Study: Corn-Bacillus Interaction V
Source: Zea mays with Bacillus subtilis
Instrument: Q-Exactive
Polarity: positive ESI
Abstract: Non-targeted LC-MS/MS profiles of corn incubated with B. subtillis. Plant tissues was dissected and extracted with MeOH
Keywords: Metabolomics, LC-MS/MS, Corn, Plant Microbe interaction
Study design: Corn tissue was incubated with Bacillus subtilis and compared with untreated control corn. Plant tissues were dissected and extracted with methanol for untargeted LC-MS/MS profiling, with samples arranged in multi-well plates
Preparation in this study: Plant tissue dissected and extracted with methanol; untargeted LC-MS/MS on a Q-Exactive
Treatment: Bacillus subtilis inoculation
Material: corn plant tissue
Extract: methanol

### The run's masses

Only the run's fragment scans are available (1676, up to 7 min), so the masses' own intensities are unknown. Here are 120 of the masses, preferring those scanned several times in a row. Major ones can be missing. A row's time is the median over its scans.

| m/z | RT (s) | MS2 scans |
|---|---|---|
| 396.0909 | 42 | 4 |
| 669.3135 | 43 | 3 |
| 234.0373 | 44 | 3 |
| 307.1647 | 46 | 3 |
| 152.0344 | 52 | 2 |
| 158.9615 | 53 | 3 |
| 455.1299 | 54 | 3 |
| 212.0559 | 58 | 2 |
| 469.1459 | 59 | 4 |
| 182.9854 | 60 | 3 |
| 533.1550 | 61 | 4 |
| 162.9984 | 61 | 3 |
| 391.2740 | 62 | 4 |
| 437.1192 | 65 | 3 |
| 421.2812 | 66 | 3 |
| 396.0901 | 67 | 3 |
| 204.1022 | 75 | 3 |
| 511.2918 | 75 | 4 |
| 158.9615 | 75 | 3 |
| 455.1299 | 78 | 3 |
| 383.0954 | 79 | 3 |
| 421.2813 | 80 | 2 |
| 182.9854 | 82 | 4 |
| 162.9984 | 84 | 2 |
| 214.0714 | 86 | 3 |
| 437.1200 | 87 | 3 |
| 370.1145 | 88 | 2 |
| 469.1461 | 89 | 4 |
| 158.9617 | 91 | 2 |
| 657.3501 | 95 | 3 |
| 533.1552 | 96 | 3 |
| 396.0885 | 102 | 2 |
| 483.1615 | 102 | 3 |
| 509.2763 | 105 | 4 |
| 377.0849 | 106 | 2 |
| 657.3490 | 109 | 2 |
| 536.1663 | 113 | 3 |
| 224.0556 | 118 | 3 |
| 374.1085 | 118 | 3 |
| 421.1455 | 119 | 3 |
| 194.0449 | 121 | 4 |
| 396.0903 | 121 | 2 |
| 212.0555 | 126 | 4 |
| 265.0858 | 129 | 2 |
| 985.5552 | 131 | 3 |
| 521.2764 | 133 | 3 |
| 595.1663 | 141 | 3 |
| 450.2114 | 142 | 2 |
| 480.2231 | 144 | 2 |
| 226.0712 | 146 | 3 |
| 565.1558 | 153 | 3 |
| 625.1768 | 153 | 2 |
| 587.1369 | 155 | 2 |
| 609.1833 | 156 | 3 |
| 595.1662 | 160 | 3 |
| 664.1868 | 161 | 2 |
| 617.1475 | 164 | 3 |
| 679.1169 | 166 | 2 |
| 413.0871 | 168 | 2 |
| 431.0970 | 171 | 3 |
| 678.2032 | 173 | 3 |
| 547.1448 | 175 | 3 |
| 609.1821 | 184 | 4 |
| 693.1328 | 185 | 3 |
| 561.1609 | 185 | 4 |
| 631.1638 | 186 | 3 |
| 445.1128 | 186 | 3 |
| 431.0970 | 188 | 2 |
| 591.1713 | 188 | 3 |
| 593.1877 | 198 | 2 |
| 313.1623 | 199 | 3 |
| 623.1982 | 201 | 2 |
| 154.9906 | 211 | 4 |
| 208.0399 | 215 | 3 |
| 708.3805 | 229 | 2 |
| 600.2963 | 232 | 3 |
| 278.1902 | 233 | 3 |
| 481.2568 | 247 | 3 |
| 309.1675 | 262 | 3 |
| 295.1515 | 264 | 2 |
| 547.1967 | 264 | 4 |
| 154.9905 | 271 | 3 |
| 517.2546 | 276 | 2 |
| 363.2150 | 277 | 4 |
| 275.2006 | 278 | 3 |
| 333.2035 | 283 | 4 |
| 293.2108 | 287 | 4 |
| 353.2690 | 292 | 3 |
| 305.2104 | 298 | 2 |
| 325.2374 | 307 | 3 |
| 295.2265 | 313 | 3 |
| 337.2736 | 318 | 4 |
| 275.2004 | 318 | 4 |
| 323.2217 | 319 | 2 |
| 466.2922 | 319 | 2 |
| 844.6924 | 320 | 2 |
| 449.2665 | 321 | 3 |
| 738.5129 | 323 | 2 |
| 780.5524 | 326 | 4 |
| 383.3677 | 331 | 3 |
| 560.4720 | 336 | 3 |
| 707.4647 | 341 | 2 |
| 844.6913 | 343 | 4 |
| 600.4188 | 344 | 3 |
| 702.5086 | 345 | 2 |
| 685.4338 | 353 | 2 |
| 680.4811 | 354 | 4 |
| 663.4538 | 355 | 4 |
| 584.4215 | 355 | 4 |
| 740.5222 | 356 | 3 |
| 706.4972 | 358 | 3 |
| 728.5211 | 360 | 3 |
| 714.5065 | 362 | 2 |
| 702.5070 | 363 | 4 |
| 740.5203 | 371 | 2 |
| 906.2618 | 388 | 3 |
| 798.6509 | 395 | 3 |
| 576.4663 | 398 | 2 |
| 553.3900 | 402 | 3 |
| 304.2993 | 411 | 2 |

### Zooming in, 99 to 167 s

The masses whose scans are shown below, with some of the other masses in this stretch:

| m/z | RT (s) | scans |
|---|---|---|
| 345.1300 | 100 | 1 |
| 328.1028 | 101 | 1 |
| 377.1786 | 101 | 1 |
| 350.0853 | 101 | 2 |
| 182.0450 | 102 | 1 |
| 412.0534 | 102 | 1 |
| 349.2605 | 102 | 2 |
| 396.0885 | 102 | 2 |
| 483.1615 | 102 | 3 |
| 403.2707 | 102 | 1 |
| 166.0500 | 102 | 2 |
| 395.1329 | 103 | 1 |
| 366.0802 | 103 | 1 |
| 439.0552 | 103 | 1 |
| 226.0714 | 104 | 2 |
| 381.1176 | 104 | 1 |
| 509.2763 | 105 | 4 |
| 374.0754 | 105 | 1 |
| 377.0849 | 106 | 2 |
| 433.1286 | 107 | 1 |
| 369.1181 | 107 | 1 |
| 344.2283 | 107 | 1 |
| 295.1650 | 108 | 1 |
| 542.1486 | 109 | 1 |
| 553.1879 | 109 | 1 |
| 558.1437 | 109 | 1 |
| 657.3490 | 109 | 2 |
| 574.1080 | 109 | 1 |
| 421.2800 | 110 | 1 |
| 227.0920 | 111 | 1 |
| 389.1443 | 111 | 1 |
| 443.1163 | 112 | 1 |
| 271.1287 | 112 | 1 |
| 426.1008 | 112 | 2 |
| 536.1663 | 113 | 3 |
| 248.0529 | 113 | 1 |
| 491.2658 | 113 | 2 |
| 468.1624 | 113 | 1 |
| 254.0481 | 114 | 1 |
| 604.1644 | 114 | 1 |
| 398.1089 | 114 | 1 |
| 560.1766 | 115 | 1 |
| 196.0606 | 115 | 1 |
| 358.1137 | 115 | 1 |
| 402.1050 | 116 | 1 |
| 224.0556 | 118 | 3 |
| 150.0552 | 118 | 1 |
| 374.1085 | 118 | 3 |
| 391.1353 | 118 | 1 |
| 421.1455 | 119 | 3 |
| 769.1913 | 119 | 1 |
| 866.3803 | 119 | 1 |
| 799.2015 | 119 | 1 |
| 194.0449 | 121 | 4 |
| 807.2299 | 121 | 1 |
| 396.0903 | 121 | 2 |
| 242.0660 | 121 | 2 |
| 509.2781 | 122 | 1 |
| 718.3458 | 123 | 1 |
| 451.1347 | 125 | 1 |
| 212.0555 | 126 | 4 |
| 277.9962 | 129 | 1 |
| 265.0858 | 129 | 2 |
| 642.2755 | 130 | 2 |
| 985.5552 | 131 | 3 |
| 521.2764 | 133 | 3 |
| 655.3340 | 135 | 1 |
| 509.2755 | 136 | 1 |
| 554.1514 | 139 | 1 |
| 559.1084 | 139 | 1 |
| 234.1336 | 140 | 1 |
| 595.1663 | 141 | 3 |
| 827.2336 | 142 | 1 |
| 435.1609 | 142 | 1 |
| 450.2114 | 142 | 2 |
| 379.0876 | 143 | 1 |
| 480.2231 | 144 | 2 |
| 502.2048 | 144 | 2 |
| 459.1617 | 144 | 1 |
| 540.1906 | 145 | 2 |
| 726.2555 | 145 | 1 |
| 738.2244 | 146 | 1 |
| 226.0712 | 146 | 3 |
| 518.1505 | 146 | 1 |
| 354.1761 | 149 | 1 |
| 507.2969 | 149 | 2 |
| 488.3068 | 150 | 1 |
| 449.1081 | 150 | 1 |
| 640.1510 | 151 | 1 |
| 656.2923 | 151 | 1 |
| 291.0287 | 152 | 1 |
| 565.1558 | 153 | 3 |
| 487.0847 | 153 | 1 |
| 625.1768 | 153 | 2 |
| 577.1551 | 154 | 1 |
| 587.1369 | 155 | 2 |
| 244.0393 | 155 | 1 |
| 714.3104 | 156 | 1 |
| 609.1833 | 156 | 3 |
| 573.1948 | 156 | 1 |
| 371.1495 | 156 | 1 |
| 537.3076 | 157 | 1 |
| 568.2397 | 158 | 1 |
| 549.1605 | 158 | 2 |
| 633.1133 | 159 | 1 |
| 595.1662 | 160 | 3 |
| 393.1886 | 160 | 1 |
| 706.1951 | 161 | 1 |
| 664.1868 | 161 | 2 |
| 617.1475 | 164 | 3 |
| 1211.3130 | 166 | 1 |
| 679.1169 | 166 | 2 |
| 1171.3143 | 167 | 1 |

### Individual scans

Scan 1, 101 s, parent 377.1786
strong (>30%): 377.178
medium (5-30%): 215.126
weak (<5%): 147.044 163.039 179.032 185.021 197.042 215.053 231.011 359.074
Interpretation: C15H30NaO9+; most likely C15H30O9 as [M+Na]+. No structure assigned. A better scan would help confirm this.
Peak formulas, by exact mass: 147.044 C9H7O2+; 163.039 C9H7O3+; 215.053 C7H12NaO6+; 215.126 C9H20NaO4+; 377.178 C15H30NaO9+ precursor

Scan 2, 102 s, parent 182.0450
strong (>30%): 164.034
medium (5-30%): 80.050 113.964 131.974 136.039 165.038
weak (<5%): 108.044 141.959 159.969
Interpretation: [M+H]+ of C8H7NO4; probably DIBOA, O=C1C(O)Oc2ccccc2N1O or a near isomer.
Candidates for C8H7NO4 [M+H]+, with the chance of each: DIBOA, O=C1C(O)Oc2ccccc2N1O (37%); O=C1Nc2ccc(O)cc2OC1O (4%); not listed (59%)
Peak formulas, by exact mass: 80.050 C5H6N+; 108.044 C6H6NO+ (C2H2O3 lost); 136.039 C7H6NO2+ (CH2O2 lost); 164.034 C8H6NO3+ (H2O lost)

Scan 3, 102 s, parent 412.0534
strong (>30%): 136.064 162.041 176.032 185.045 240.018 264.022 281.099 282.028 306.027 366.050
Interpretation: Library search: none. No formula scored well.

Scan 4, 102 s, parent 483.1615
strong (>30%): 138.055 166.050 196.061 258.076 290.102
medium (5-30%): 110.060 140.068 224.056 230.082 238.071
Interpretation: Tentative composition C21H27N2O11+.
Peak formulas, by exact mass: 110.060 C6H8NO+; 138.055 C7H8NO2+; 166.050 C8H8NO3+; 196.061 C9H10NO4+; 224.056 C10H10NO5+; 230.082 C13H12NO3+; 238.071 C11H12NO5+; 258.076 C14H12NO4+; 290.102 C15H16NO5+

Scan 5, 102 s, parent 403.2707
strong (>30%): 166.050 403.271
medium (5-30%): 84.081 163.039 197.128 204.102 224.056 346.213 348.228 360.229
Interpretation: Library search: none. Candidate ion formulas, none certain: C22H35N4O3+ 0.18. Low-mass fragments fit 84.081 C5H10N+. Often a marker: 84.081 (lysine or pipecolate immonium); isomers are possible.

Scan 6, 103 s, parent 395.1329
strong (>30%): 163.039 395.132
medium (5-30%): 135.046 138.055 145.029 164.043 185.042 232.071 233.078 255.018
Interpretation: C17H24NaO9+; most likely C17H24O9 as [M+Na]+. No structure assigned. A better scan would help confirm this.
Candidates for C17H24O9 [M+Na]+, with the chance of each: Syringin, COc1cc(C=CCO)cc(OC)c1OC1OC(CO)C(O)C(O)C1O (29%); COc1cc(C=CCO)cc(CO)c1OC1OC(CO)C(O)C(O)C1O (5%); not listed (66%)
Peak formulas, by exact mass: 145.029 C9H5O2+; 163.039 C9H7O3+; 185.042 C6H10NaO5+; 232.071 C11H13NaO4+•; 233.078 C11H14NaO4+; 395.132 C17H24NaO9+ precursor

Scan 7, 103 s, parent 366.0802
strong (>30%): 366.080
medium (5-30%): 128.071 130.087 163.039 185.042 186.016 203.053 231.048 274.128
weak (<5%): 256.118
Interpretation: C14H17NNaO9+; most likely C14H17NO9 as [M+Na]+. No structure assigned. A better scan would help confirm this.
Peak formulas, by exact mass: 128.071 C6H10NO2+; 130.087 C6H12NO2+; 163.039 C9H7O3+; 185.042 C6H10NaO5+; 186.016 C8H5NNaO3+; 203.053 C6H12NaO6+; 231.048 C7H12NaO7+; 366.080 C14H17NNaO9+ precursor

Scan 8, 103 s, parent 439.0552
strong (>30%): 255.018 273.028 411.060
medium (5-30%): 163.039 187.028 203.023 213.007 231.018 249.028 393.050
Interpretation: Likely metal adduct ion.

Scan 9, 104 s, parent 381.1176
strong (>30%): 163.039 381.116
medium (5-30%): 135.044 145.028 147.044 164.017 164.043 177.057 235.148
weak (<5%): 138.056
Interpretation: Tentative composition C18H21O9+.
Candidates for C18H20O9 [M+H]+, with the chance of each: C=COC(=O)C1(O)CC(O)C(O)C(O)(C(=O)C=Cc2ccc(O)c(O)c2)C1 (15%); COc1cc(C=CC(=O)OC2C3(O)CC(O)(C(=O)O)CC2(O)C3)ccc1O (6%); not listed (79%)
Peak formulas, by exact mass: 135.044 C8H7O2+; 145.028 C9H5O2+; 147.044 C9H7O2+; 163.039 C9H7O3+; 381.116 C18H21O9+ precursor

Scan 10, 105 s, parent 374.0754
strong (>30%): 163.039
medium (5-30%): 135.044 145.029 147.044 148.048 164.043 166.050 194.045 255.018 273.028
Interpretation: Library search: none. Candidate ion formulas, none certain: C14H17ClN3O7+ 0.29; C13H17N3O8P+ 0.19.

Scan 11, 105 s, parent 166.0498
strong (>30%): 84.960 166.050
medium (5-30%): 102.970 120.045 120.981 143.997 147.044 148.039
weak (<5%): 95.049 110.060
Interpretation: Tentative composition C8H8NO3+. Possibly formed in the source. Some main peaks are unassigned, so the spectrum may be mixed.

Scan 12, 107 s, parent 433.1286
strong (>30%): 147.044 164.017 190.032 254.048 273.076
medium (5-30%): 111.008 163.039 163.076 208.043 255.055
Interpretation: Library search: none. No formula scored well. Low-mass fragments fit 111.008 C5H3O3+.

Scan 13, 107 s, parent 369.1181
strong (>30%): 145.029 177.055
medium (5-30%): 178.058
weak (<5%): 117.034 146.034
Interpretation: 3-O-Feruloylquinic acid, COc1cc(C=CC(=O)OC2CC(O)(C(=O)O)CC(O)C2O)ccc1O or a close isomer (C17H20O9, [M+H]+). Likely class: Organooxygen compounds. This ion alone may not settle the call.
Peak formulas, by exact mass: 117.034 C8H5O+; 145.029 C9H5O2+; 177.055 C10H9O3+

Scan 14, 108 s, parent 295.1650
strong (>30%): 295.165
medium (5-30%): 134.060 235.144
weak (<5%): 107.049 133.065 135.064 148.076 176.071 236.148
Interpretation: Tentatively H-Tyr-Leu-OH, CC(C)CC(NC(=O)C(N)Cc1ccc(O)cc1)C(=O)O or a related isomer (C15H22N2O4, [M+H]+). A better scan would help confirm this.
Candidates for C15H22N2O4 [M+H]+, with the chance of each: H-Tyr-Leu-OH, CC(C)CC(NC(=O)C(N)Cc1ccc(O)cc1)C(=O)O (5%); H-Tyr-Ile-OH, CCC(C)C(NC(=O)C(N)Cc1ccc(O)cc1)C(=O)O (5%); CCCCC(NC(=O)C(N)Cc1ccc(O)cc1)C(=O)O (3%); not listed (87%)
Peak formulas, by exact mass: 107.049 C7H7O+; 134.060 C8H8NO+; 148.076 C9H10NO+; 176.071 C10H10NO2+; 235.144 C13H19N2O2+ (C2H4O2 lost); 295.165 C15H23N2O4+ precursor

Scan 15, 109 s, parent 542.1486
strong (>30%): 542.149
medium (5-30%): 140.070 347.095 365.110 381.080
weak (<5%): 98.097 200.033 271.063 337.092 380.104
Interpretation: C21H29NNaO14+; most likely C21H29NO14 as [M+Na]+. No structure assigned.
Peak formulas, by exact mass: 98.097 C6H12N+; 140.070 C7H10NO2+; 200.033 C9H7NNaO3+; 337.092 C16H17O8+; 347.095 C12H20NaO10+; 365.110 C14H21O11+; 380.104 C10H22NO14+; 542.149 C21H29NNaO14+ precursor

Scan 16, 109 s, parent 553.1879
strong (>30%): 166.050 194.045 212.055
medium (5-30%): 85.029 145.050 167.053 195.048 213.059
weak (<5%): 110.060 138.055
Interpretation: Tentatively DIBOA dihexose, COc1ccc2c(c1)OC(OC1OC(CO)C(O)C(OC3OC(CO)C(O)C(O)C3O)C1O)C(=O)N2O or a related isomer (C21H29NO15, [M+NH4]+). Likely class: Benzoxazines.
Candidates for C21H29NO15 [M+NH4]+, with the chance of each: DIBOA dihexose, COc1ccc2c(c1)OC(OC1OC(CO)C(O)C(OC3OC(CO)C(O)C(O)C3O)C1O)C(=O)N2O (26%); COc1ccc2c(c1)OC(OC1OC(CO)C(O)C(O)C1O)C(=O)N2OC1OC(CO)C(O)C(O)C1O (13%); COc1ccc2c(c1)OC(OC1OC(COC3OC(CO)C(O)C(O)C3O)C(O)C(O)C1O)C(=O)N2O (in silico) (5%); COc1ccc2c(c1)OC(OC1OC(CO)C(OC3OC(CO)C(O)C(O)C3O)C(O)C1O)C(=O)N2O (in silico) (3%); DIMBOA + O-Hex-Hex, COc1ccc2c(c1)OC(OC1OC(CO)C(O)C(O)C1OC1OC(CO)C(O)C(O)C1O)C(=O)N2O (in silico) (3%); not listed (50%)
Peak formulas, by exact mass: 85.029 C4H5O2+; 145.050 C6H9O4+; 166.050 C8H8NO3+; 194.045 C9H8NO4+; 212.055 C9H10NO5+

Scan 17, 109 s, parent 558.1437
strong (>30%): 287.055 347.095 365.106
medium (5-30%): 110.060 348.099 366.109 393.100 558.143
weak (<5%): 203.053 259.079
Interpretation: Elutes with scan 16, and the two masses fit one molecule, C21H29NO15, as [M+NH4]+ there and [M+Na]+ here. That would make the ion C21H29NNaO15+.
Candidates for C21H29NO15 [M+Na]+, with the chance of each: COc1ccc2c(c1)OC(OC1OC(COC3OC(CO)C(O)C(O)C3O)C(O)C(O)C1O)C(=O)N2O (in silico) (9%); COc1ccc2c(c1)OC(OC1OC(CO)C(OC3OC(CO)C(O)C(O)C3O)C(O)C1O)C(=O)N2O (in silico) (7%); DIBOA dihexose, COc1ccc2c(c1)OC(OC1OC(CO)C(O)C(OC3OC(CO)C(O)C(O)C3O)C1O)C(=O)N2O (4%); not listed (80%)
Peak formulas, by exact mass: 110.060 C6H8NO+; 203.053 C6H12NaO6+; 259.079 C9H16NaO7+; 287.055 C15H11O6+; 347.095 C12H20NaO10+; 365.106 C12H22NaO11+; 393.100 C13H22NaO12+; 558.143 C21H29NNaO15+ precursor

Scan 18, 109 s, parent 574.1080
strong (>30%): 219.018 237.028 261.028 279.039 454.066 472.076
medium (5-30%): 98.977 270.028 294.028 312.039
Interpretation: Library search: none. Candidate ion formulas, none certain: C19H30NO15P2+ 0.09.

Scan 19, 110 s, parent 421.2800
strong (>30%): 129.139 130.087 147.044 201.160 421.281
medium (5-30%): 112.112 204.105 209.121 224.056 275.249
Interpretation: C22H37N4O4+; most likely C22H36N4O4 as [M+H]+. No structure assigned.
Peak formulas, by exact mass: 112.112 C7H14N+; 129.139 C7H17N2+; 130.087 C6H12NO2+; 147.044 C9H7O2+; 201.160 C10H21N2O2+; 209.121 C15H15N+•; 275.249 C18H31N2+; 421.281 C22H37N4O4+ precursor

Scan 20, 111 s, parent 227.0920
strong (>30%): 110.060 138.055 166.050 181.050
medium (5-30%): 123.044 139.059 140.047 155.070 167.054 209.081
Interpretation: Tentative composition C11H15O5+. Some main peaks are unassigned, so the spectrum may be mixed.

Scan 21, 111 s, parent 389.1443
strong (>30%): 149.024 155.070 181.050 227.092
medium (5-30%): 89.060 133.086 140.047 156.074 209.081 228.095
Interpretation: Tentatively COc1cc(C(=O)CCOC2OC(CO)C(O)C(O)C2O)cc(OC)c1O or a related isomer (C17H24O10, [M+H]+).
Peak formulas, by exact mass: 89.060 C4H9O2+; 133.086 C6H13O3+; 140.047 C7H8O3+•; 149.024 C8H5O3+; 155.070 C8H11O3+; 181.050 C9H9O4+; 209.081 C11H13O4+; 227.092 C11H15O5+

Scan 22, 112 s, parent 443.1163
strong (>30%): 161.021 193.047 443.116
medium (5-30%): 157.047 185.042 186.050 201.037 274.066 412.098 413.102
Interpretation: C17H24NaO12+; most likely C17H24O12 as [M+Na]+. No structure assigned.
Peak formulas, by exact mass: 157.047 C5H10NaO4+; 161.021 C7H6NaO3+; 185.042 C6H10NaO5+; 193.047 C8H10NaO4+; 201.037 C6H10NaO6+; 412.098 C16H21NaO11+•; 443.116 C17H24NaO12+ precursor

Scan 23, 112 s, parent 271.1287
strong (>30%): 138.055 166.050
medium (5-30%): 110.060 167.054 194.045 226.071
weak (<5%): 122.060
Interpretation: Tentative composition C12H19N2O5+.
Candidates for C12H15NO5 [M+NH4]+, with the chance of each: CCOC1Oc2cc(OC)ccc2N(OC)C1=O (in silico) (11%); not listed (89%)
Peak formulas, by exact mass: 110.060 C6H8NO+; 138.055 C7H8NO2+; 166.050 C8H8NO3+; 194.045 C9H8NO4+; 226.071 C10H12NO5+ (C2H7N lost)

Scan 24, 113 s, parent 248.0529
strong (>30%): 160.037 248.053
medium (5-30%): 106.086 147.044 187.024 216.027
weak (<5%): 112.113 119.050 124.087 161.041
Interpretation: C10H11NNaO5+; most likely C10H11NO5 as [M+Na]+. No structure assigned. This ion alone may not settle the call.
Peak formulas, by exact mass: 119.050 C8H7O+; 147.044 C9H7O2+; 160.037 C7H7NNaO2+ (C3H4O3 lost); 187.024 C8H6NNaO3+•; 216.027 C9H7NNaO4+ (CH4O lost); 248.053 C10H11NNaO5+ precursor

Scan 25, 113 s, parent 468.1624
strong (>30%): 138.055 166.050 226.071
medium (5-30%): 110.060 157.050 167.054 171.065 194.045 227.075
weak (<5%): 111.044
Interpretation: Tentatively HDMBOA, COc1ccc2c(c1)OC(O)C(=O)N2OC (C10H11NO5, [2M+NH4]+). This ion alone may not settle the call.
Peak formulas, by exact mass: 110.060 C6H8NO+; 138.055 C7H8NO2+; 157.050 C7H9O4+; 166.050 C8H8NO3+; 171.065 C8H11O4+; 194.045 C9H8NO4+; 226.071 C10H12NO5+

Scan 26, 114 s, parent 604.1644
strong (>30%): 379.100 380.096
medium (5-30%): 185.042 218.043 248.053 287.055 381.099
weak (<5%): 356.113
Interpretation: C26H31NNaO14+; most likely C26H31NO14 as [M+Na]+. No structure assigned.
Peak formulas, by exact mass: 185.042 C6H10NaO5+; 218.043 C9H9NNaO4+; 248.053 C10H11NNaO5+; 287.055 C15H11O6+; 356.113 C19H18NO6+; 379.100 C16H20NaO9+

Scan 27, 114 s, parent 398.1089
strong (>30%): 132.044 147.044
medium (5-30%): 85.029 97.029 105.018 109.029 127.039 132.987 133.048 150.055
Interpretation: C17H20NO10+; most likely C17H19NO10 as [M+H]+. No structure assigned. Likely class: Organooxygen compounds. A better scan would help confirm this.
Candidates for C17H19NO10 [M+H]+, with the chance of each: O=C(O)CC(=O)OCC1OC(OC2C(O)=Nc3ccccc32)C(O)C(O)C1O (in silico) (16%); not listed (84%)
Peak formulas, by exact mass: 85.029 C4H5O2+; 97.029 C5H5O2+; 105.018 C3H5O4+; 109.029 C6H5O2+; 127.039 C6H7O3+; 132.044 C8H6NO+; 147.044 C9H7O2+; 150.055 C8H8NO2+

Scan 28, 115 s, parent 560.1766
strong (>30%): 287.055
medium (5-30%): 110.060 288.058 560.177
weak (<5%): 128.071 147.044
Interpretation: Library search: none. Candidate ion formulas, none certain: C27H30NO12+ 0.86. Low-mass fragments fit 110.060 C6H8NO+.

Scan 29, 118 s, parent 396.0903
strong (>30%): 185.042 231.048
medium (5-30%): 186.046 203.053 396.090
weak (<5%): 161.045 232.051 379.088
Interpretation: [M+Na]+ of C15H19NO10; probably DIMBOA + O-Hex, COc1ccc2c(c1)OC(OC1OC(CO)C(O)C(O)C1O)C(=O)N2O or a near isomer.
Peak formulas, by exact mass: 185.042 C6H10NaO5+; 203.053 C6H12NaO6+; 231.048 C7H12NaO7+; 396.090 C15H19NNaO10+ precursor

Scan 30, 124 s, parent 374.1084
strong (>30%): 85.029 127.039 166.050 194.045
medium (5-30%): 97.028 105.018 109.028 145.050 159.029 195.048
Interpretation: Elutes with scan 29, and together they fit one molecule, C15H19NO10, as [M+Na]+ there and [M+H]+ here. That would make the ion C15H20NO10+.
Peak formulas, by exact mass: 85.029 C4H5O2+; 97.028 C5H5O2+; 105.018 C3H5O4+; 109.028 C6H5O2+; 127.039 C6H7O3+; 145.050 C6H9O4+; 159.029 C6H7O5+; 166.050 C8H8NO3+; 194.045 C9H8NO4+

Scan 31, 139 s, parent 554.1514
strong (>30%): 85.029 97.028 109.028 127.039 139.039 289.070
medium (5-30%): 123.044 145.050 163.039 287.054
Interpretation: C24H28NO14+; most likely C24H24O14 as [M+NH4]+. No structure assigned.
Candidates for C24H24O14 [M+NH4]+, with the chance of each: O=C(O)CC(=O)OCC1OC(OC2=C(c3ccc(O)c(O)c3)Oc3cc(O)cc(O)c3C2)C(O)C(O)C1O (in silico) (6%); O=C(O)CC(=O)OC1C(O)C(CO)OC(OC2=Cc3c(O)cc(O)cc3OC2c2ccc(O)c(O)c2)C1O (5%); not listed (89%)
Peak formulas, by exact mass: 85.029 C4H5O2+; 97.028 C5H5O2+; 109.028 C6H5O2+; 123.044 C7H7O2+; 127.039 C6H7O3+; 139.039 C7H7O3+; 145.050 C6H9O4+; 163.039 C9H7O3+; 287.054 C15H11O6+; 289.070 C15H13O6+

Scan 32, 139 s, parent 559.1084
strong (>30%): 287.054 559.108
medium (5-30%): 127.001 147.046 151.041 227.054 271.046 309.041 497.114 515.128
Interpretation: Elutes with scan 31, and the two masses fit one molecule, C24H24O14, as [M+NH4]+ there and [M+Na]+ here. Without that clue: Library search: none. No formula scored well.

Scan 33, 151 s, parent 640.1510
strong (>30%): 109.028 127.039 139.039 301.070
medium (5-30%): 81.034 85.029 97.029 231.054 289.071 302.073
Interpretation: Tentative composition C27H30NO17+.
Peak formulas, by exact mass: 81.034 C5H5O+; 85.029 C4H5O2+; 97.029 C5H5O2+; 109.028 C6H5O2+; 127.039 C6H7O3+; 139.039 C7H7O3+; 231.054 C12H9NO4+•; 289.071 C15H13O6+; 301.070 C16H13O6+

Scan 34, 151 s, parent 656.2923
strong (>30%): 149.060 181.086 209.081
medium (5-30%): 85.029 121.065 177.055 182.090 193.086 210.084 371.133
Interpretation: C31H46NO14+; most likely C31H42O14 as [M+NH4]+. No structure assigned.
Peak formulas, by exact mass: 85.029 C4H5O2+; 121.065 C8H9O+; 149.060 C9H9O2+; 177.055 C10H9O3+; 181.086 C10H13O3+; 193.086 C11H13O3+; 209.081 C11H13O4+; 371.133 C17H23O9+

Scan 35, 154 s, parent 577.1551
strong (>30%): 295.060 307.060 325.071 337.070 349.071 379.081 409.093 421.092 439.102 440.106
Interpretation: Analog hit: 5,7-dihydroxy-3-(4-hydroxyphenyl)-6,8-bis[3,4,5-trihydroxy-6-(hydroxymethyl)oxan-2-yl]chromen-4-one | O=c1c(-c2ccc(O)cc2)coc2c(C3OC(CO)C(O)C(O)C3O)c(O)c(C3OC(CO)C(O)C(O)C3O)c(O)c12 | [M+H]+ | delta -18.0106 | -H2O. That gives C27H29O14+. Likely change: water lost: an anhydro form, or an in-source dehydration ion of the same compound. The scaffold is a hypothesis.
Peak formulas, by exact mass: 295.060 C17H11O5+; 307.060 C18H11O5+; 325.071 C18H13O6+; 337.070 C19H13O6+; 349.071 C20H13O6+; 379.081 C21H15O7+; 409.093 C22H17O8+; 439.102 C23H19O9+

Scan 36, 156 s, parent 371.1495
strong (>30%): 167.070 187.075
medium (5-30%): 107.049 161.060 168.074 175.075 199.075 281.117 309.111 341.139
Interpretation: Tentative composition C21H23O6+.
Peak formulas, by exact mass: 107.049 C7H7O+; 161.060 C10H9O2+; 167.070 C9H11O3+; 175.075 C11H11O2+; 187.075 C12H11O2+; 199.075 C13H11O2+; 281.117 C18H17O3+ (C3H6O3 lost); 309.111 C19H17O4+ (C2H6O2 lost); 341.139 C20H21O5+ (CH2O lost)

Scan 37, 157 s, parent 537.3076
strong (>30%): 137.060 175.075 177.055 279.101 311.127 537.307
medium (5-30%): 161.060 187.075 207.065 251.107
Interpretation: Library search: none. Candidate ion formulas, none certain: C30H41N4O5+ 0.08.

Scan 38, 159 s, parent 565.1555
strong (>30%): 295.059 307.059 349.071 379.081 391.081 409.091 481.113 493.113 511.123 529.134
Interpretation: Schaftoside, O=c1cc(-c2ccc(O)cc2)oc2c(C3OCC(O)C(O)C3O)c(O)c(C3OC(CO)C(O)C(O)C3O)c(O)c12 or a close isomer (C26H28O14, [M+H]+).
Candidates for C26H28O14 [M+H]+, with the chance of each: Schaftoside, O=c1cc(-c2ccc(O)cc2)oc2c(C3OCC(O)C(O)C3O)c(O)c(C3OC(CO)C(O)C(O)C3O)c(O)c12 (12%); Isoschaftoside, O=c1cc(-c2ccc(O)cc2)oc2c(C3OC(CO)C(O)C(O)C3O)c(O)c(C3OCC(O)C(O)C3O)c(O)c12 (8%); O=c1c(C2OCC(O)C(O)C2O)c(-c2ccc(O)cc2)oc2cc(O)c(C3OC(CO)C(O)C(O)C3O)c(O)c12 (4%); not listed (76%)
Peak formulas, by exact mass: 295.059 C17H11O5+; 307.059 C18H11O5+; 481.113 C25H21O10+; 493.113 C26H21O10+; 511.123 C26H23O11+ (3 H2O lost); 529.134 C26H25O12+ (2 H2O lost)

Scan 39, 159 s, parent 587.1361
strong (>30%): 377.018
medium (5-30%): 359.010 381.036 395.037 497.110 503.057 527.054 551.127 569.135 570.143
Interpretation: Comes out with scan 38, and the two masses fit one molecule, C26H28O14, as [M+H]+ there and [M+Na]+ here. So this ion is probably C26H28NaO14+.

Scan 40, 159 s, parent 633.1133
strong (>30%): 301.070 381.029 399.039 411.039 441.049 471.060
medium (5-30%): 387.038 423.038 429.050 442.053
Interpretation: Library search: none. No formula scored well. Precursor loses C6H10O5 to 471.060.

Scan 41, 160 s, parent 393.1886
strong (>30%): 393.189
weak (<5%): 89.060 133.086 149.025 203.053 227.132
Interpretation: Tentative composition C21H29O7+. A better scan would help confirm this.
Peak formulas, by exact mass: 89.060 C4H9O2+; 133.086 C6H13O3+; 393.189 C21H29O7+ precursor

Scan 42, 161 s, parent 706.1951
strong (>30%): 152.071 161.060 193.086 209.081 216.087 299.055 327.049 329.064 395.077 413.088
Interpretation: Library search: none. No formula scored well. Low-mass fragments fit 152.071 C8H10NO2+.

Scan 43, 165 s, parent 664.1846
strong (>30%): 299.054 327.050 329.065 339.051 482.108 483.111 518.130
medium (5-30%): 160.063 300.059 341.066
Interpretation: C30H34NO16+; most likely C30H33NO16 as [M+H]+. No structure assigned.
Peak formulas, by exact mass: 299.054 C16H11O6+; 327.050 C17H11O7+; 329.065 C17H13O7+; 339.051 C18H11O7+; 341.066 C18H13O7+; 482.108 C24H20NO10+; 518.130 C24H24NO12+

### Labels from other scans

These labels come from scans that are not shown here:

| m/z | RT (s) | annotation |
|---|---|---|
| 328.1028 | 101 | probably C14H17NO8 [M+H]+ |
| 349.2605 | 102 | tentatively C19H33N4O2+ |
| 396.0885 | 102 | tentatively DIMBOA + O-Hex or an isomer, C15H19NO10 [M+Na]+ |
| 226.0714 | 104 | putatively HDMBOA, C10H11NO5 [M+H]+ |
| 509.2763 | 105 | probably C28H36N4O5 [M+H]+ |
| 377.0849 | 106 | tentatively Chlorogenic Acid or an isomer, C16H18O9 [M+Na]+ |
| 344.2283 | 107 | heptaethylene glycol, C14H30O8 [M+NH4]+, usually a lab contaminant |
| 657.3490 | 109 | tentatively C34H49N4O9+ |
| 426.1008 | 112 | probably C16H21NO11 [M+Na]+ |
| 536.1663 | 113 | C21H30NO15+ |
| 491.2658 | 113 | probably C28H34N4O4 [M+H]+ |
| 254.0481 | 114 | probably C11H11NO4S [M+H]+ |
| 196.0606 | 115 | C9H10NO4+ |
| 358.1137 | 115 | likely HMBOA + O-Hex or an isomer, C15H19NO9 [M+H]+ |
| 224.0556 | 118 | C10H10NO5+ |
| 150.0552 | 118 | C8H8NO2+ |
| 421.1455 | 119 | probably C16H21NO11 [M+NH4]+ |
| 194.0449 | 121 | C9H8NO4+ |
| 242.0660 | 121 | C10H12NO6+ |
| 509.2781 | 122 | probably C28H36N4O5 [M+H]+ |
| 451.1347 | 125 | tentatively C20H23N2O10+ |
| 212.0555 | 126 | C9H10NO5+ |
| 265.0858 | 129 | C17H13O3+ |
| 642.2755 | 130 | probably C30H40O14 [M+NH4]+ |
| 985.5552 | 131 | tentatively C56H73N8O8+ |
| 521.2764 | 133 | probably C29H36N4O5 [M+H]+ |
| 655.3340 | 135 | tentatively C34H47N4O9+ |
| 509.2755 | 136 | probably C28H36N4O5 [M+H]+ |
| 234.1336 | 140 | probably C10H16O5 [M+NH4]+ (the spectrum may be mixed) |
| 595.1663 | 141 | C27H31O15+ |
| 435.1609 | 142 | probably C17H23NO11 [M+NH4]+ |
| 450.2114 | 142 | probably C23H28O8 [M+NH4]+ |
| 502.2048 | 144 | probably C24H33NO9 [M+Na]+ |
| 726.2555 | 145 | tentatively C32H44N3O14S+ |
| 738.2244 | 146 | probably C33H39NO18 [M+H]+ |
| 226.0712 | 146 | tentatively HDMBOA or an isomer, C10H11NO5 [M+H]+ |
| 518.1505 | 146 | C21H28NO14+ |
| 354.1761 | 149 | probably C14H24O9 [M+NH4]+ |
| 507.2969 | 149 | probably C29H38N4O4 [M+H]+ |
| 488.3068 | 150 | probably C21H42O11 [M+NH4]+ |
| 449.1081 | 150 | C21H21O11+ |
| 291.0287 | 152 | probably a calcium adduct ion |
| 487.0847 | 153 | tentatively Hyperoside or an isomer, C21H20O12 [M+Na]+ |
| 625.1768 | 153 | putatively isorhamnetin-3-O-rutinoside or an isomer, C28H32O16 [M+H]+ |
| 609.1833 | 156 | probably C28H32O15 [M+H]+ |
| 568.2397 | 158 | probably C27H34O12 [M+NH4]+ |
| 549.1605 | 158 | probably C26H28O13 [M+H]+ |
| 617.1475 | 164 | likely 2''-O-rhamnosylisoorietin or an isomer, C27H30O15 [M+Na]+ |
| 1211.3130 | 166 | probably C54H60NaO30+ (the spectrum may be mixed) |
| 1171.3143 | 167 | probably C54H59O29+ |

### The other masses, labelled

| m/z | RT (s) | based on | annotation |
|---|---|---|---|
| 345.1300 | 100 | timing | probably [M+NH4]+ of the molecule that gives 328.1028 (C14H17NO8) |
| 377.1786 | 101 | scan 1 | probably C15H30O9 [M+Na]+ |
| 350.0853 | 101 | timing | probably [M+Na]+ of the molecule that gives 328.1028 (C14H17NO8) |
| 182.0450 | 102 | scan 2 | likely DIBOA or an isomer, C8H7NO4 [M+H]+ |
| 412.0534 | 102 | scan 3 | unknown |
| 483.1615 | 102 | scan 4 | tentatively C21H27N2O11+ |
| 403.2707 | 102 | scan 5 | unknown |
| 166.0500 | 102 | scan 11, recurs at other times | tentatively C8H8NO3+ (the spectrum may be mixed) (perhaps background, or a peak's tail) |
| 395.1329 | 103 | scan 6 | probably C17H24O9 [M+Na]+ |
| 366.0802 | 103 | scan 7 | probably C14H17NO9 [M+Na]+ |
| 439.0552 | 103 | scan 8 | probably a metal adduct ion |
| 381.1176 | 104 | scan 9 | tentatively C18H21O9+ |
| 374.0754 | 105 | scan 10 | unknown |
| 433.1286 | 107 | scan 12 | unknown |
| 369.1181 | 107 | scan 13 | likely 3-O-Feruloylquinic acid or an isomer, C17H20O9 [M+H]+ |
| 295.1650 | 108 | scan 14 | tentatively H-Tyr-Leu-OH or an isomer, C15H22N2O4 [M+H]+ |
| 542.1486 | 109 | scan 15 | probably C21H29NO14 [M+Na]+ |
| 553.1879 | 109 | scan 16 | tentatively DIBOA dihexose or an isomer, C21H29NO15 [M+NH4]+ |
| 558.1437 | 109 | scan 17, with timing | probably [M+Na]+ of the molecule that gives 553.1879 (tentatively DIBOA dihexose or an isomer) |
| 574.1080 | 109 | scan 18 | unknown |
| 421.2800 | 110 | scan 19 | probably C22H36N4O4 [M+H]+ |
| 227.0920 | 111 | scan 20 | tentatively C11H15O5+ (the spectrum may be mixed) |
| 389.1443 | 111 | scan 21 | tentatively COc1cc(C(=O)CCOC2OC(CO)C(O)C(O)C2O)cc(OC)c1O or an isomer, C17H24O10 [M+H]+ |
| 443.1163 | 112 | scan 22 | probably C17H24O12 [M+Na]+ |
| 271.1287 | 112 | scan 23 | tentatively C12H19N2O5+ |
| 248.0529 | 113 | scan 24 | probably C10H11NO5 [M+Na]+ |
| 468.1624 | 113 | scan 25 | tentatively HDMBOA, C10H11NO5 [2M+NH4]+ |
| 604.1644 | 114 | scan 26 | probably C26H31NO14 [M+Na]+ |
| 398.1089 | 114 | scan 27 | probably C17H19NO10 [M+H]+ |
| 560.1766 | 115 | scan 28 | unknown |
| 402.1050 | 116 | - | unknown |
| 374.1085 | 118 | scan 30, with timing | probably [M+H]+ of the molecule that gives 396.0903 (likely DIMBOA + O-Hex or an isomer) |
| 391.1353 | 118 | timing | probably [M+NH4]+ of the molecule that gives 396.0903 (likely DIMBOA + O-Hex or an isomer) |
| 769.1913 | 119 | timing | probably [2M+Na]+ of the molecule that gives 396.0903 (likely DIMBOA + O-Hex or an isomer) |
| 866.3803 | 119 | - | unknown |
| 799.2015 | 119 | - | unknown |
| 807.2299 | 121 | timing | probably [2M+H]+ of the molecule that gives 421.1455 (C16H21NO11) |
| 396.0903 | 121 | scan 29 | likely DIMBOA + O-Hex or an isomer, C15H19NO10 [M+Na]+ |
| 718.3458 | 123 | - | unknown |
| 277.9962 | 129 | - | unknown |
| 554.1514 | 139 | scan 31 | probably C24H24O14 [M+NH4]+ |
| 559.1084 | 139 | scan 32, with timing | probably [M+Na]+ of the molecule that gives 554.1514 (C24H24O14) |
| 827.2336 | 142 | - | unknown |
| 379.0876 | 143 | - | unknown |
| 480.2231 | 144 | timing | probably [M+H]+ of the molecule that gives 502.2048 (C24H33NO9) |
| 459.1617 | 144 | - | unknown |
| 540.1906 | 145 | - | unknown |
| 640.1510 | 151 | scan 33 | tentatively C27H30NO17+ |
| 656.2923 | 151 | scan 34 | probably C31H42O14 [M+NH4]+ |
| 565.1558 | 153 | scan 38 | Schaftoside or an isomer, C26H28O14 [M+H]+ |
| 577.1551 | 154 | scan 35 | C27H29O14+ |
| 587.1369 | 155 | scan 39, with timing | probably [M+Na]+ of the molecule that gives 565.1558 (Schaftoside or an isomer) |
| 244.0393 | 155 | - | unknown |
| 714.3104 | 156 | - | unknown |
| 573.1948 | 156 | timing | probably [M+Na]+ of the molecule that gives 568.2397 (C27H34O12) |
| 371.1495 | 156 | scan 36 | tentatively C21H23O6+ |
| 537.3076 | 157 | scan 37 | unknown |
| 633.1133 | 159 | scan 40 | unknown |
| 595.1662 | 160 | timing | probably [M+H]+ of the molecule that gives 617.1475 (likely 2''-O-rhamnosylisoorietin or an isomer) |
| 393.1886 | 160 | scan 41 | tentatively C21H29O7+ |
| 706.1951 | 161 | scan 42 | unknown |
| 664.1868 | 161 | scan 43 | probably C30H33NO16 [M+H]+ |
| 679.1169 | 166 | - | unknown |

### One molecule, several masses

- At 101 s, 3 masses probably come from one molecule, C14H17NO8: 328.1028 [M+H]+, 350.0853 [M+Na]+ and 345.1300 [M+NH4]+.
- At 109 s, 2 masses probably come from one molecule, tentatively DIBOA dihexose or an isomer (C21H29NO15): 553.1879 [M+NH4]+ and 558.1437 [M+Na]+.
- At 119 s, 2 masses probably come from one molecule, C16H21NO11: 421.1455 [M+NH4]+ and 807.2299 [2M+H]+.
- At 121 s, 4 masses probably come from one molecule, likely DIMBOA + O-Hex or an isomer (C15H19NO10): 396.0903 [M+Na]+, 374.1085 [M+H]+, 391.1353 [M+NH4]+ and 769.1913 [2M+Na]+.
- At 139 s, 2 masses probably come from one molecule, C24H24O14: 554.1514 [M+NH4]+ and 559.1084 [M+Na]+.
- At 144 s, 2 masses probably come from one molecule, C24H33NO9: 502.2048 [M+Na]+ and 480.2231 [M+H]+.
- At 153 s, 2 masses probably come from one molecule, Schaftoside or an isomer (C26H28O14): 565.1558 [M+H]+ and 587.1369 [M+Na]+.
- At 158 s, 2 masses probably come from one molecule, C27H34O12: 568.2397 [M+NH4]+ and 573.1948 [M+Na]+.
- At 164 s, 2 masses probably come from one molecule, likely 2''-O-rhamnosylisoorietin or an isomer (C27H30O15): 617.1475 [M+Na]+ and 595.1662 [M+H]+.